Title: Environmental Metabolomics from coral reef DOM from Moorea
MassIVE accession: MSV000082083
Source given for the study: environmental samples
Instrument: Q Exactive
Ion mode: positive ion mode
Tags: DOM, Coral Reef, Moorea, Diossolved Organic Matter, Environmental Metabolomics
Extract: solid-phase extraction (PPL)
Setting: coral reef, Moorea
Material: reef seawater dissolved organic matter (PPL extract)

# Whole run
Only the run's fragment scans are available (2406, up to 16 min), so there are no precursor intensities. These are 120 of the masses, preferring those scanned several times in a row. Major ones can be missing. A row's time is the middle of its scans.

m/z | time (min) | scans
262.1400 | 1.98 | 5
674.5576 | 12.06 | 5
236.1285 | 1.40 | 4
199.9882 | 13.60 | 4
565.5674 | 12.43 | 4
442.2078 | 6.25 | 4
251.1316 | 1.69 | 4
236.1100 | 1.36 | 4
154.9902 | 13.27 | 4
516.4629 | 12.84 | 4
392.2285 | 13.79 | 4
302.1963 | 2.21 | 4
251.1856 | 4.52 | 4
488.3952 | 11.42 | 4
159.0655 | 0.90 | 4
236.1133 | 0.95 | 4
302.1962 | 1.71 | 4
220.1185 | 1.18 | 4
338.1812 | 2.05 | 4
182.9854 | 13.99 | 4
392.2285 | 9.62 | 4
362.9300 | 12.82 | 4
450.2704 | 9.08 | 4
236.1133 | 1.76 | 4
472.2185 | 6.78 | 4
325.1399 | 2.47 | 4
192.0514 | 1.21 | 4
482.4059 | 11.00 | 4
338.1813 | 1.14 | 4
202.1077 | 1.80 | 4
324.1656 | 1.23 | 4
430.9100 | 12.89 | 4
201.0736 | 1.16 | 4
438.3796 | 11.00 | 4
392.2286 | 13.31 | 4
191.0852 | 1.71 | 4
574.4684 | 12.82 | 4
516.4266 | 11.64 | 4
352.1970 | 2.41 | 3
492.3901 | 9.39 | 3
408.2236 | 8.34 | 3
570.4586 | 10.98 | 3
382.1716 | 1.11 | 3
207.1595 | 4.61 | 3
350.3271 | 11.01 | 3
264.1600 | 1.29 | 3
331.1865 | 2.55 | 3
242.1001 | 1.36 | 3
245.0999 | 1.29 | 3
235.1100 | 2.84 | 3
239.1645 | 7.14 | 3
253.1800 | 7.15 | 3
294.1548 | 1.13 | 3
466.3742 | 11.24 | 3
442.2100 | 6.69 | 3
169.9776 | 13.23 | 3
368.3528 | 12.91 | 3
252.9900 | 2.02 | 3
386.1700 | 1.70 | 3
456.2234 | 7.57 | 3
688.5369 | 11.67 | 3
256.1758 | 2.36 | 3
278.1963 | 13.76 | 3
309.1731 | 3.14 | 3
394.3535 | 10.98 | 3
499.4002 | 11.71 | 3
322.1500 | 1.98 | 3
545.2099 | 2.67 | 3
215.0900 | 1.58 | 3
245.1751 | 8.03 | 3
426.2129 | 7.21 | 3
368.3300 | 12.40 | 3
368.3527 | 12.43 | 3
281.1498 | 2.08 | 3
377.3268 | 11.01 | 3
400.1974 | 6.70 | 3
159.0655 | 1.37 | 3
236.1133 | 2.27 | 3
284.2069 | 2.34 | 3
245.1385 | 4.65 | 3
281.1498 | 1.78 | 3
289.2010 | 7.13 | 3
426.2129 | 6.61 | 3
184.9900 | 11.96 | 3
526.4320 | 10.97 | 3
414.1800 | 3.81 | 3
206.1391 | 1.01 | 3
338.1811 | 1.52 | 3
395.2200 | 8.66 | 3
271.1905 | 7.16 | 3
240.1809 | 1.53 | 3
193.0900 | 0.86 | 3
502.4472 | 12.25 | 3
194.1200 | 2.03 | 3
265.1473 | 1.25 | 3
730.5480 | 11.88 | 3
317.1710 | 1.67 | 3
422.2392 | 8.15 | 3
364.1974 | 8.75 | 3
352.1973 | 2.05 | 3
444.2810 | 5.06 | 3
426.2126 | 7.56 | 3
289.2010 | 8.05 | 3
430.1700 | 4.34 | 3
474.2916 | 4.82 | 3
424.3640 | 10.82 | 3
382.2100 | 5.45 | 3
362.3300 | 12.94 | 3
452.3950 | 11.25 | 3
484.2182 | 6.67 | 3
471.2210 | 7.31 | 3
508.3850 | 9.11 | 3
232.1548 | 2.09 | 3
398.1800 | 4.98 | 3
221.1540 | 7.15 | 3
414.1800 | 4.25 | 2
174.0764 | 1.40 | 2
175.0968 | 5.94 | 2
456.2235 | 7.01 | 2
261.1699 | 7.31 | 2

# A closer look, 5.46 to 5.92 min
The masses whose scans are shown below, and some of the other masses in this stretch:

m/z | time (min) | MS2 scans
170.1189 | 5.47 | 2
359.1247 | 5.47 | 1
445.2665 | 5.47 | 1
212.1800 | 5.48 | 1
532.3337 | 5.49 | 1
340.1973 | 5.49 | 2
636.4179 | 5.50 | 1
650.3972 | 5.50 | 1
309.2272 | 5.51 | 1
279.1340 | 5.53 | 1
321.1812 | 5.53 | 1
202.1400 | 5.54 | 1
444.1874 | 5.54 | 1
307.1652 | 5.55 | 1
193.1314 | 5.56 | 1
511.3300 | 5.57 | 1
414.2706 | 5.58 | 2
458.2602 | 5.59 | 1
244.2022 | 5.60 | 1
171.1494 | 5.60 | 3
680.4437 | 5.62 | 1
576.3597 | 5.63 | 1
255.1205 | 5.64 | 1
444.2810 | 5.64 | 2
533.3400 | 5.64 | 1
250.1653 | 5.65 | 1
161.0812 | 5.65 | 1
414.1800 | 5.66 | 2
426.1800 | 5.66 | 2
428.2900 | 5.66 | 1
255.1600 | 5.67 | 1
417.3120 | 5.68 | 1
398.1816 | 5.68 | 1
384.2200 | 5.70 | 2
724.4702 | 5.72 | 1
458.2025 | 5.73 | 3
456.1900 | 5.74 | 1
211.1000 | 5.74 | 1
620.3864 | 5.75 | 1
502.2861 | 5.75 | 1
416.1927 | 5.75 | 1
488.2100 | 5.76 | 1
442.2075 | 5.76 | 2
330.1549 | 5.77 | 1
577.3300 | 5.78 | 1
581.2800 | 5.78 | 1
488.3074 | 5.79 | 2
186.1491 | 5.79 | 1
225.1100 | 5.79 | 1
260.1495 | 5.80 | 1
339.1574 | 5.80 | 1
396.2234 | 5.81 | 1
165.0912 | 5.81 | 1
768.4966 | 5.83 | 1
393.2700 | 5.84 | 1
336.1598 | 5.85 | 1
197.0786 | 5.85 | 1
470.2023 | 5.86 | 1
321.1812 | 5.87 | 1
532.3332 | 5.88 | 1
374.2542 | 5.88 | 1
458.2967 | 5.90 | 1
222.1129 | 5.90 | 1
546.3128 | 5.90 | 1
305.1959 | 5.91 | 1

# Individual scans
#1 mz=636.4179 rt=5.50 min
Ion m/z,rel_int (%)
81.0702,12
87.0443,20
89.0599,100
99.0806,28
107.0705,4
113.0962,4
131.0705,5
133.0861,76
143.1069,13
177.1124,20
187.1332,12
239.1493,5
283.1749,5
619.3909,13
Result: Likely formula C28H58O14 ([M+NH4]+, ion C28H62NO14+). Confidence 0.99.
Peak formulas, by exact mass: 619.3909 C28H59O14+ (loss of NH3) | 283.1749 C12H27O7+ | 239.1493 C10H23O6+ | 187.1332 C10H19O3+ | 177.1124 C8H17O4+ | 143.1069 C8H15O2+ | 133.0861 C6H13O3+ | 131.0705 C6H11O3+ | 99.0806 C6H11O+ | 89.0599 C4H9O2+ | 87.0443 C4H7O2+ | 81.0702 C6H9+

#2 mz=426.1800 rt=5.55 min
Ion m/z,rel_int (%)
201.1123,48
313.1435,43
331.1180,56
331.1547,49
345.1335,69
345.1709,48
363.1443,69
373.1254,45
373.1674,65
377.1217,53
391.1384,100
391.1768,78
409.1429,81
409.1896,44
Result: No confident match or formula.

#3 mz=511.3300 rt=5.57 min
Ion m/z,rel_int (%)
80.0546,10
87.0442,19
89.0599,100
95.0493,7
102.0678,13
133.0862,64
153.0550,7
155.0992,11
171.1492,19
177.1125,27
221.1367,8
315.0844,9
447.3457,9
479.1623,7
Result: Fragments with one fitting formula: 171.1492 C9H19N2O+, 153.0550 C8H9O3+, 133.0862 C6H13O3+, 95.0493 C6H7O+, 89.0599 C4H9O2+, 87.0442 C4H7O2+.

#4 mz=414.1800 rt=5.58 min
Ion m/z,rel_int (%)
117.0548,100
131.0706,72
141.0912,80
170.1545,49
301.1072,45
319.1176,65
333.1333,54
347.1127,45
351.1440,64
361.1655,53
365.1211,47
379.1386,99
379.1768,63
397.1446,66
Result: Fragments with one fitting formula: 170.1545 C10H20NO+, 141.0912 C8H13O2+, 131.0706 C6H11O3+, 117.0548 C5H9O3+.

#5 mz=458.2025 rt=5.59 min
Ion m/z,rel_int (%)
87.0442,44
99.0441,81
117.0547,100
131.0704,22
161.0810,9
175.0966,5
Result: Likely formula C21H28O10 ([M+NH4]+, ion C21H32NO10+). This scan alone may not settle the call. Confidence 0.90.
Peak formulas, by exact mass: 175.0966 C8H15O4+ | 161.0810 C7H13O4+ | 131.0704 C6H11O3+ | 117.0547 C5H9O3+ | 99.0441 C5H7O2+ | 87.0442 C4H7O2+

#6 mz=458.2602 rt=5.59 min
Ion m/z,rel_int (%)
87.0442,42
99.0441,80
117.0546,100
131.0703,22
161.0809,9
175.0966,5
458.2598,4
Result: Likely formula C19H36O11 ([M+NH4]+, ion C19H40NO11+). Confidence 0.97. Likely class: Carboxylic acids and derivatives.
Peak formulas, by exact mass: 458.2598 precursor | 175.0966 C8H15O4+ | 161.0809 C7H13O4+ | 131.0703 C6H11O3+ | 117.0546 C5H9O3+ | 99.0441 C5H7O2+ | 87.0442 C4H7O2+
Candidates for C19H36O11 [M+NH4]+, with the chance of each: COC(=O)CCOCCOCCOCCOCCOCCOCCOCCC(=O)O (22%) | COC(=O)CCOCCOCCOCCOCCOCCOCCOCC(=O)OC (14%) | something else (64%)

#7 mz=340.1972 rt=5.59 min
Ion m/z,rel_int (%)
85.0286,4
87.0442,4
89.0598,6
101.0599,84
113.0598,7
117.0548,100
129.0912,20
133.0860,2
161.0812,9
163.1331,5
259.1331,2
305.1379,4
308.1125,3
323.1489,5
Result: Likely formula C14H26O8 ([M+NH4]+, ion C14H30NO8+). Confidence 0.91.
Peak formulas, by exact mass: 163.1331 C8H19O3+ | 161.0812 C7H13O4+ | 129.0912 C7H13O2+ | 117.0548 C5H9O3+ | 113.0598 C6H9O2+ | 101.0599 C5H9O2+ | 89.0598 C4H9O2+ | 85.0286 C4H5O2+
Candidates for C14H26O8 [M+NH4]+, with the chance of each: COC(=O)COCCOCCOCCOCCOCC(C)=O (in silico) (13%) | COC(=O)CCOCCOCCOCCOCCC(=O)OC (3%) | O=CCCOCCOCCOCCOCCOCCC(=O)O (3%) | something else (81%)

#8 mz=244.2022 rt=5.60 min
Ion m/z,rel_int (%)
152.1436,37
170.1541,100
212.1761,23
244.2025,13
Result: Ion formula C12H26N3O2+; adduct and structure open. Confidence 0.98.
Peak formulas, by exact mass: 244.2025 precursor | 212.1761 C11H22N3O+ (loss of CH4O) | 170.1541 C10H20NO+ (loss of C2H6N2O) | 152.1436 C10H18N+ (loss of C2H8N2O2)

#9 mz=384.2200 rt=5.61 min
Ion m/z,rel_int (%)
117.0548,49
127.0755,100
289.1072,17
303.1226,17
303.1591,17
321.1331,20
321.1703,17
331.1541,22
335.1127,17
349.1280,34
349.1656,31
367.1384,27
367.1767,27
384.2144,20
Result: Probably not a sample metabolite as such: calcium adduct ion, CaC16H39NO4Cl+. Confidence 0.52.

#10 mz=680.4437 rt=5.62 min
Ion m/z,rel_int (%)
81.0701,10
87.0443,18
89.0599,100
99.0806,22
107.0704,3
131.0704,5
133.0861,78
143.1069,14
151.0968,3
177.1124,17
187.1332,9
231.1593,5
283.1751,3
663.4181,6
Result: Tentatively OCCOCCOCCOCCOCCOCCOCCCCOCCOCCOCCOCCOCCOCCOCCO or a related isomer (C30H62O15, [M+NH4]+). Confidence 0.52. Likely class: Organooxygen compounds.
Peak formulas, by exact mass: 663.4181 C30H63O15+ (loss of NH3) | 231.1593 C12H23O4+ | 187.1332 C10H19O3+ | 177.1124 C8H17O4+ | 143.1069 C8H15O2+ | 133.0861 C6H13O3+ | 131.0704 C6H11O3+ | 99.0806 C6H11O+ | 89.0599 C4H9O2+ | 87.0443 C4H7O2+ | 81.0701 C6H9+

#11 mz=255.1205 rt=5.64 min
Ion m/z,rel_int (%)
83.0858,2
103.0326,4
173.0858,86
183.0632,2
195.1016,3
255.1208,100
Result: Ion formula probably C11H20NaO5+. This scan alone may not settle the call.

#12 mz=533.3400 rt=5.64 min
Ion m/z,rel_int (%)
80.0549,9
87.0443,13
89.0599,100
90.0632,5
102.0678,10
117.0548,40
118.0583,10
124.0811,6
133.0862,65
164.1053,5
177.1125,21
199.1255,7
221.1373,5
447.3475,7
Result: Fragments with one fitting formula: 133.0862 C6H13O3+, 117.0548 C5H9O3+, 89.0599 C4H9O2+, 87.0443 C4H7O2+.

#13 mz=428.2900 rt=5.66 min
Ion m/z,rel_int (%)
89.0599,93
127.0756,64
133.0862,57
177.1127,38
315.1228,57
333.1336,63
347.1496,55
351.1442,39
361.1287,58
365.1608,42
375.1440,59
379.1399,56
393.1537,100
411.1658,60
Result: Fragments with one fitting formula: 133.0862 C6H13O3+, 127.0756 C7H11O2+, 89.0599 C4H9O2+.

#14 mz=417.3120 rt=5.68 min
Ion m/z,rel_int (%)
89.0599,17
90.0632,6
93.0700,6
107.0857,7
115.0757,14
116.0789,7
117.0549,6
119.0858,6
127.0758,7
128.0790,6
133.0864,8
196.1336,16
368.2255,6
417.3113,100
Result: Likely formula C25H40N2O3 ([M+H]+, ion C25H41N2O3+). This scan alone may not settle the call. Confidence 0.81.
Peak formulas, by exact mass: 417.3113 precursor | 196.1336 C11H18NO2+ | 127.0758 C7H11O2+ | 119.0858 C9H11+ | 117.0549 C5H9O3+ | 115.0757 C6H11O2+ | 107.0857 C8H11+ | 93.0700 C7H9+

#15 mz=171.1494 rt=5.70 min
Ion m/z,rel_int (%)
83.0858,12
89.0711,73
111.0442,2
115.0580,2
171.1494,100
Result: Likely formula C9H18N2O ([M+H]+, ion C9H19N2O+). Confidence 0.89.
Peak formulas, by exact mass: 171.1494 precursor | 89.0711 C3H9N2O+ (loss of C6H10) | 83.0858 C6H11+ (loss of C3H8N2O)
Candidates for C9H18N2O [M+H]+, with the chance of each: 3-Cyclohexyl-1,1-dimethylurea, CN(C)C(=O)NC1CCCCC1 (14%) | 1-Cyclohexyl-3-ethylurea, CCNC(=O)NC1CCCCC1 (5%) | something else (81%)

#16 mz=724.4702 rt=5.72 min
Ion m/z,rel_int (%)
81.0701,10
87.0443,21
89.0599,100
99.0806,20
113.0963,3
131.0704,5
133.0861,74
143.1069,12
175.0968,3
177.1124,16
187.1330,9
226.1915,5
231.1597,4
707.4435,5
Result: Likely formula C32H66O16 ([M+NH4]+, ion C32H70NO16+). Confidence 0.80. Likely class: Organooxygen compounds.
Peak formulas, by exact mass: 707.4435 C32H67O16+ (loss of NH3) | 231.1597 C12H23O4+ | 187.1330 C10H19O3+ | 177.1124 C8H17O4+ | 143.1069 C8H15O2+ | 133.0861 C6H13O3+ | 131.0704 C6H11O3+ | 99.0806 C6H11O+ | 89.0599 C4H9O2+ | 87.0443 C4H7O2+ | 81.0701 C6H9+

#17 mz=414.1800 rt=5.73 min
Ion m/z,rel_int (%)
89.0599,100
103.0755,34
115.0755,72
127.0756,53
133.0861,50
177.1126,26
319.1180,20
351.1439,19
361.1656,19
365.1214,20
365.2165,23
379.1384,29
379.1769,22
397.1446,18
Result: Candidate ion formulas, none certain: C16H34NO7P2+, score 0.12. Fragments with one fitting formula: 133.0861 C6H13O3+, 127.0756 C7H11O2+, 115.0755 C6H11O2+, 103.0755 C5H11O2+, 89.0599 C4H9O2+.

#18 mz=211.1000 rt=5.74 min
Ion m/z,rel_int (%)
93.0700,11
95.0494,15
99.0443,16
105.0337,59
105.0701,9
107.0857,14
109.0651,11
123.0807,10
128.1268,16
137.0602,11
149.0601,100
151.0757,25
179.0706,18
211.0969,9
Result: Fragments with one fitting formula: 107.0857 C8H11+, 105.0701 C8H9+, 93.0700 C7H9+.

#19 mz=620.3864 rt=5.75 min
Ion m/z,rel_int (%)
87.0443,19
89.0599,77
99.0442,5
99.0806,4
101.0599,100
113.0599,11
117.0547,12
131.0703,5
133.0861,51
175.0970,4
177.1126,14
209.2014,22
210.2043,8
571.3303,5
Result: [M+NH4]+ of C27H54O14; best candidate, uncertain: CCOC(=O)CCOCCOCCOCCOCCOCCOCCOCCOCCOCCOCCOCCO. Confidence 0.50.
Peak formulas, by exact mass: 177.1126 C8H17O4+ | 133.0861 C6H13O3+ | 131.0703 C6H11O3+ | 117.0547 C5H9O3+ | 113.0599 C6H9O2+ | 101.0599 C5H9O2+ | 99.0806 C6H11O+ | 99.0442 C5H7O2+ | 89.0599 C4H9O2+ | 87.0443 C4H7O2+
Candidates for C27H54O14 [M+NH4]+, with the chance of each: CCOC(=O)CCOCCOCCOCCOCCOCCOCCOCCOCCOCCOCCOCCO (50%) | CCC(=O)OCCOCCOCCOCCOCCOCCOCCOCCOCCOCCOCCOCCO (in silico) (3%) | something else (47%)

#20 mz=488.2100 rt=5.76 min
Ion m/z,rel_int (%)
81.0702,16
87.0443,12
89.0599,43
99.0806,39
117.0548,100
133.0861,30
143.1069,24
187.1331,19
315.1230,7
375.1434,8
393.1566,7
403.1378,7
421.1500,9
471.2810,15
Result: Candidate ion formulas, none certain: C20H35NNaO11+, score 0.13. Fragments with one fitting formula: 143.1069 C8H15O2+, 133.0861 C6H13O3+, 117.0548 C5H9O3+, 99.0806 C6H11O+, 89.0599 C4H9O2+, 87.0443 C4H7O2+, 81.0702 C6H9+.

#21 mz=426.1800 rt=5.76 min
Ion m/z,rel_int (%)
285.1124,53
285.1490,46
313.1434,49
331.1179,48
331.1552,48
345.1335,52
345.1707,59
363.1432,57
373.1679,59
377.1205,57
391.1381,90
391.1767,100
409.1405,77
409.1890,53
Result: Unknown.

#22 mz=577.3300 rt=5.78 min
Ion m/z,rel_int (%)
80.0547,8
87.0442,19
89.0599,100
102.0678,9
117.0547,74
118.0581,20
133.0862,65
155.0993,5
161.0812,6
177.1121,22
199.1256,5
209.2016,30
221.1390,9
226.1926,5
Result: Fragments with one fitting formula: 161.0812 C7H13O4+, 133.0862 C6H13O3+, 117.0547 C5H9O3+, 89.0599 C4H9O2+, 87.0442 C4H7O2+.

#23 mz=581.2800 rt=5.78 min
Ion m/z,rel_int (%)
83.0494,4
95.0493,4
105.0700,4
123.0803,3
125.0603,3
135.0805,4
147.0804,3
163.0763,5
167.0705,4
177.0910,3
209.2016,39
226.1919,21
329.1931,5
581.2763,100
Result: Fragments with one fitting formula: 135.0805 C9H11O+, 125.0603 C7H9O2+, 123.0803 C8H11O+, 105.0700 C8H9+, 95.0493 C6H7O+, 83.0494 C5H7O+.

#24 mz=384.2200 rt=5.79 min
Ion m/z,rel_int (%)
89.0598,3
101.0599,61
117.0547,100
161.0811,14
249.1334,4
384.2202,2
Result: Candidate ion formulas, none certain: C20H34NO4S+, score 0.25. Fragments with one fitting formula: 161.0811 C7H13O4+, 117.0547 C5H9O3+, 101.0599 C5H9O2+.

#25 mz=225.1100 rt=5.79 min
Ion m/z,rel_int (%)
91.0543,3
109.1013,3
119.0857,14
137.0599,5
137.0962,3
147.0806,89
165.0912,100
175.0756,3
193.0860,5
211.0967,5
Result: Candidate ion formulas, none certain: C10H18NaO4+, score 0.21.

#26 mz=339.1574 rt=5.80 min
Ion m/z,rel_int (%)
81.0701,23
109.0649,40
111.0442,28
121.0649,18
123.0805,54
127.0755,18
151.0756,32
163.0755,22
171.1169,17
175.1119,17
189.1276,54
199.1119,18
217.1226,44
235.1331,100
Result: Candidate ion formulas, none certain: C19H24NaO4+, score 0.22. Fragments with one fitting formula: 171.1169 C13H15+, 127.0755 C7H11O2+, 123.0805 C8H11O+, 121.0649 C8H9O+, 111.0442 C6H7O2+, 109.0649 C7H9O+, 81.0701 C6H9+.

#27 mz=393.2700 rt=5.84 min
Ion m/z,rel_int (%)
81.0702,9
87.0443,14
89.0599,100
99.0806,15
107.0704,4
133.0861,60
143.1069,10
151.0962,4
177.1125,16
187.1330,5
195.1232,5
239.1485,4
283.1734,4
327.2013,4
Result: Fragments with one fitting formula: 143.1069 C8H15O2+, 133.0861 C6H13O3+, 99.0806 C6H11O+, 89.0599 C4H9O2+, 87.0443 C4H7O2+, 81.0702 C6H9+.

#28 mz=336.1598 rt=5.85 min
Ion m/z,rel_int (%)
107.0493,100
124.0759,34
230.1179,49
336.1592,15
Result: Tentatively 2-[[bis[(2-hydroxyphenyl)methyl]amino]methyl]phenol, Oc1ccccc1CN(Cc1ccccc1O)Cc1ccccc1O or a related isomer (C21H21NO3, [M+H]+). Confidence 0.51.
Peak formulas, by exact mass: 336.1592 precursor | 230.1179 C14H16NO2+ | 124.0759 C7H10NO+ | 107.0493 C7H7O+
Candidates for C21H21NO3 [M+H]+, with the chance of each: 2-[[bis[(2-hydroxyphenyl)methyl]amino]methyl]phenol, Oc1ccccc1CN(Cc1ccccc1O)Cc1ccccc1O (29%) | something else (71%)

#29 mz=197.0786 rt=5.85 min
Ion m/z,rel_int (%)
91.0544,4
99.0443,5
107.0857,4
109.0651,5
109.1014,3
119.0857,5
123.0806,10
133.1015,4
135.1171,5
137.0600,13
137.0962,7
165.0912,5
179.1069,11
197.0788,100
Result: Likely formula C8H14O4 ([M+Na]+, ion C8H14NaO4+). Confidence 0.72.
Peak formulas, by exact mass: 197.0788 precursor | 137.0600 C8H9O2+ | 123.0806 C8H11O+ | 109.0651 C7H9O+ | 99.0443 C5H7O2+ (loss of C3H7NaO2) | 91.0544 C7H7+

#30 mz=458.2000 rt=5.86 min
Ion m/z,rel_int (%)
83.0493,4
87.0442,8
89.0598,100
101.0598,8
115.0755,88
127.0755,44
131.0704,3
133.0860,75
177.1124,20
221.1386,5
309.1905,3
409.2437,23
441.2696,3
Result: Candidate ion formulas, none certain: C25H32NO5S+, score 0.48; C19H33NNaO10+, score 0.09. Fragments with one fitting formula: 133.0860 C6H13O3+, 127.0755 C7H11O2+, 115.0755 C6H11O2+, 101.0598 C5H9O2+, 89.0598 C4H9O2+, 87.0442 C4H7O2+.

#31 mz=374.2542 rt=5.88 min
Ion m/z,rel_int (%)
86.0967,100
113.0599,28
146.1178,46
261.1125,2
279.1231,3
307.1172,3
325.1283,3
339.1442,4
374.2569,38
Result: Likely formula C19H35NO6 ([M+H]+, ion C19H36NO6+). This scan alone may not settle the call. Confidence 0.83.
Peak formulas, by exact mass: 374.2569 precursor | 146.1178 C7H16NO2+ | 113.0599 C6H9O2+ | 86.0967 C5H12N+

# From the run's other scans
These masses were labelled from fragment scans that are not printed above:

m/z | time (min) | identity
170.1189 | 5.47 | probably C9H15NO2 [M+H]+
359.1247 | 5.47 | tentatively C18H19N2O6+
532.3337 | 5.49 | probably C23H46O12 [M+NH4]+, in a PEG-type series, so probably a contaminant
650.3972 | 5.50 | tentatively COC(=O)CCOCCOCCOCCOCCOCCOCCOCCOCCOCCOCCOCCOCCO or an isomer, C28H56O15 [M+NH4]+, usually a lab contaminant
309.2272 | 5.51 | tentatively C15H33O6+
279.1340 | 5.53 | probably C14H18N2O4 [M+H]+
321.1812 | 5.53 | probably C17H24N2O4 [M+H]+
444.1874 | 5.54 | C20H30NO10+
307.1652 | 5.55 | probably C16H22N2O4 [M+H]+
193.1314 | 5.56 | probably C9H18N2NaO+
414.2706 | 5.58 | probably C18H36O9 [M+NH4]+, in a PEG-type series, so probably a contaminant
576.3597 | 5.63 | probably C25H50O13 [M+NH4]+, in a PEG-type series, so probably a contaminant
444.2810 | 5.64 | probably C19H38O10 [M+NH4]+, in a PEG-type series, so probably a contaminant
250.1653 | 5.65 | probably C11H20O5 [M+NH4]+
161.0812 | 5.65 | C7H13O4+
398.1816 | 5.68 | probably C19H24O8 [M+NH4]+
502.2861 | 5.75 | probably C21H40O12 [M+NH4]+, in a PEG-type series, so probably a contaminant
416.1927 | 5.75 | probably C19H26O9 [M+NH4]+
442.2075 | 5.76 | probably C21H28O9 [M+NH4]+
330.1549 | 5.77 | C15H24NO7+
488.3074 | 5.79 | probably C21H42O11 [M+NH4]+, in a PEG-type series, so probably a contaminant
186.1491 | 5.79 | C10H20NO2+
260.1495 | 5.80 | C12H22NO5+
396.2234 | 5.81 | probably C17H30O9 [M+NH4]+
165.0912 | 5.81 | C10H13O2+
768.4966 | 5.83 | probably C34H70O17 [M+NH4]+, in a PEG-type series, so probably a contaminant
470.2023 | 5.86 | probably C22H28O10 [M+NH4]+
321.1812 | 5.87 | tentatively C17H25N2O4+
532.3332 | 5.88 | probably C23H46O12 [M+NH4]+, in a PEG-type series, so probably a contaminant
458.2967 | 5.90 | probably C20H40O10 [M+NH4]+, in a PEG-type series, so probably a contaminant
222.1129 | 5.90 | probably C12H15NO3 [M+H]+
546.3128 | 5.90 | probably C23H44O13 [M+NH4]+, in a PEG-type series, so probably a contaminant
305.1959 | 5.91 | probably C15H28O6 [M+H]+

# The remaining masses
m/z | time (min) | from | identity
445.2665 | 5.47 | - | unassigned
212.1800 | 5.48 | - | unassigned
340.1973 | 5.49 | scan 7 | probably C14H26O8 [M+NH4]+
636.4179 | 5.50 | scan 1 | probably C28H58O14 [M+NH4]+, in a PEG-type series, so probably a contaminant
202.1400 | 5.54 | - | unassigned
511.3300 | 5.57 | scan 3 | unassigned
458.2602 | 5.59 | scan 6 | probably C19H36O11 [M+NH4]+, in a PEG-type series, so probably a contaminant
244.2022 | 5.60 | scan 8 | C12H26N3O2+
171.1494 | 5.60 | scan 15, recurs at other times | probably C9H18N2O [M+H]+ (perhaps background, or a peak's tail)
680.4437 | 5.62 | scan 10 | tentatively OCCOCCOCCOCCOCCOCCOCCCCOCCOCCOCCOCCOCCOCCOCCO or an isomer, C30H62O15 [M+NH4]+, usually a lab contaminant
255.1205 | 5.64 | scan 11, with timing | probably [M+Na]+ of the molecule that gives 250.1653 (C11H20O5)
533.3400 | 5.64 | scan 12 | unassigned
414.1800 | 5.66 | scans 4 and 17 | unassigned
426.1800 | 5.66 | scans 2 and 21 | unassigned
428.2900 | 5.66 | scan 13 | unassigned
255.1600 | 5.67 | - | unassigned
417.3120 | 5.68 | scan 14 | probably C25H40N2O3 [M+H]+
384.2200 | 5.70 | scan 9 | probably a calcium adduct ion
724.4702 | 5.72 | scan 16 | probably C32H66O16 [M+NH4]+, in a PEG-type series, so probably a contaminant
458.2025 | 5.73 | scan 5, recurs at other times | probably C21H28O10 [M+NH4]+ (perhaps background, or a peak's tail)
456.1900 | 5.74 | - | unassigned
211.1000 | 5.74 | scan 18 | unassigned
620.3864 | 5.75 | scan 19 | tentatively CCOC(=O)CCOCCOCCOCCOCCOCCOCCOCCOCCOCCOCCOCCO, C27H54O14 [M+NH4]+, usually a lab contaminant
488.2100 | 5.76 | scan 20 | unassigned
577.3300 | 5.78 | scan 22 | unassigned
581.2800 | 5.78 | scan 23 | unassigned
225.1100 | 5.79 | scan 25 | unassigned
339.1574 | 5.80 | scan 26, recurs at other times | unassigned (perhaps background, or a peak's tail)
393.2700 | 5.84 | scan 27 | unassigned
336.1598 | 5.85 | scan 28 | tentatively 2-[[bis[(2-hydroxyphenyl)methyl]amino]methyl]phenol or an isomer, C21H21NO3 [M+H]+
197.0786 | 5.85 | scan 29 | probably C8H14O4 [M+Na]+
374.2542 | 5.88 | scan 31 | probably C19H35NO6 [M+H]+

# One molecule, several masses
- At 5.65 min, 2 masses probably come from one molecule, C11H20O5: 250.1653 [M+NH4]+ and 255.1205 [M+Na]+.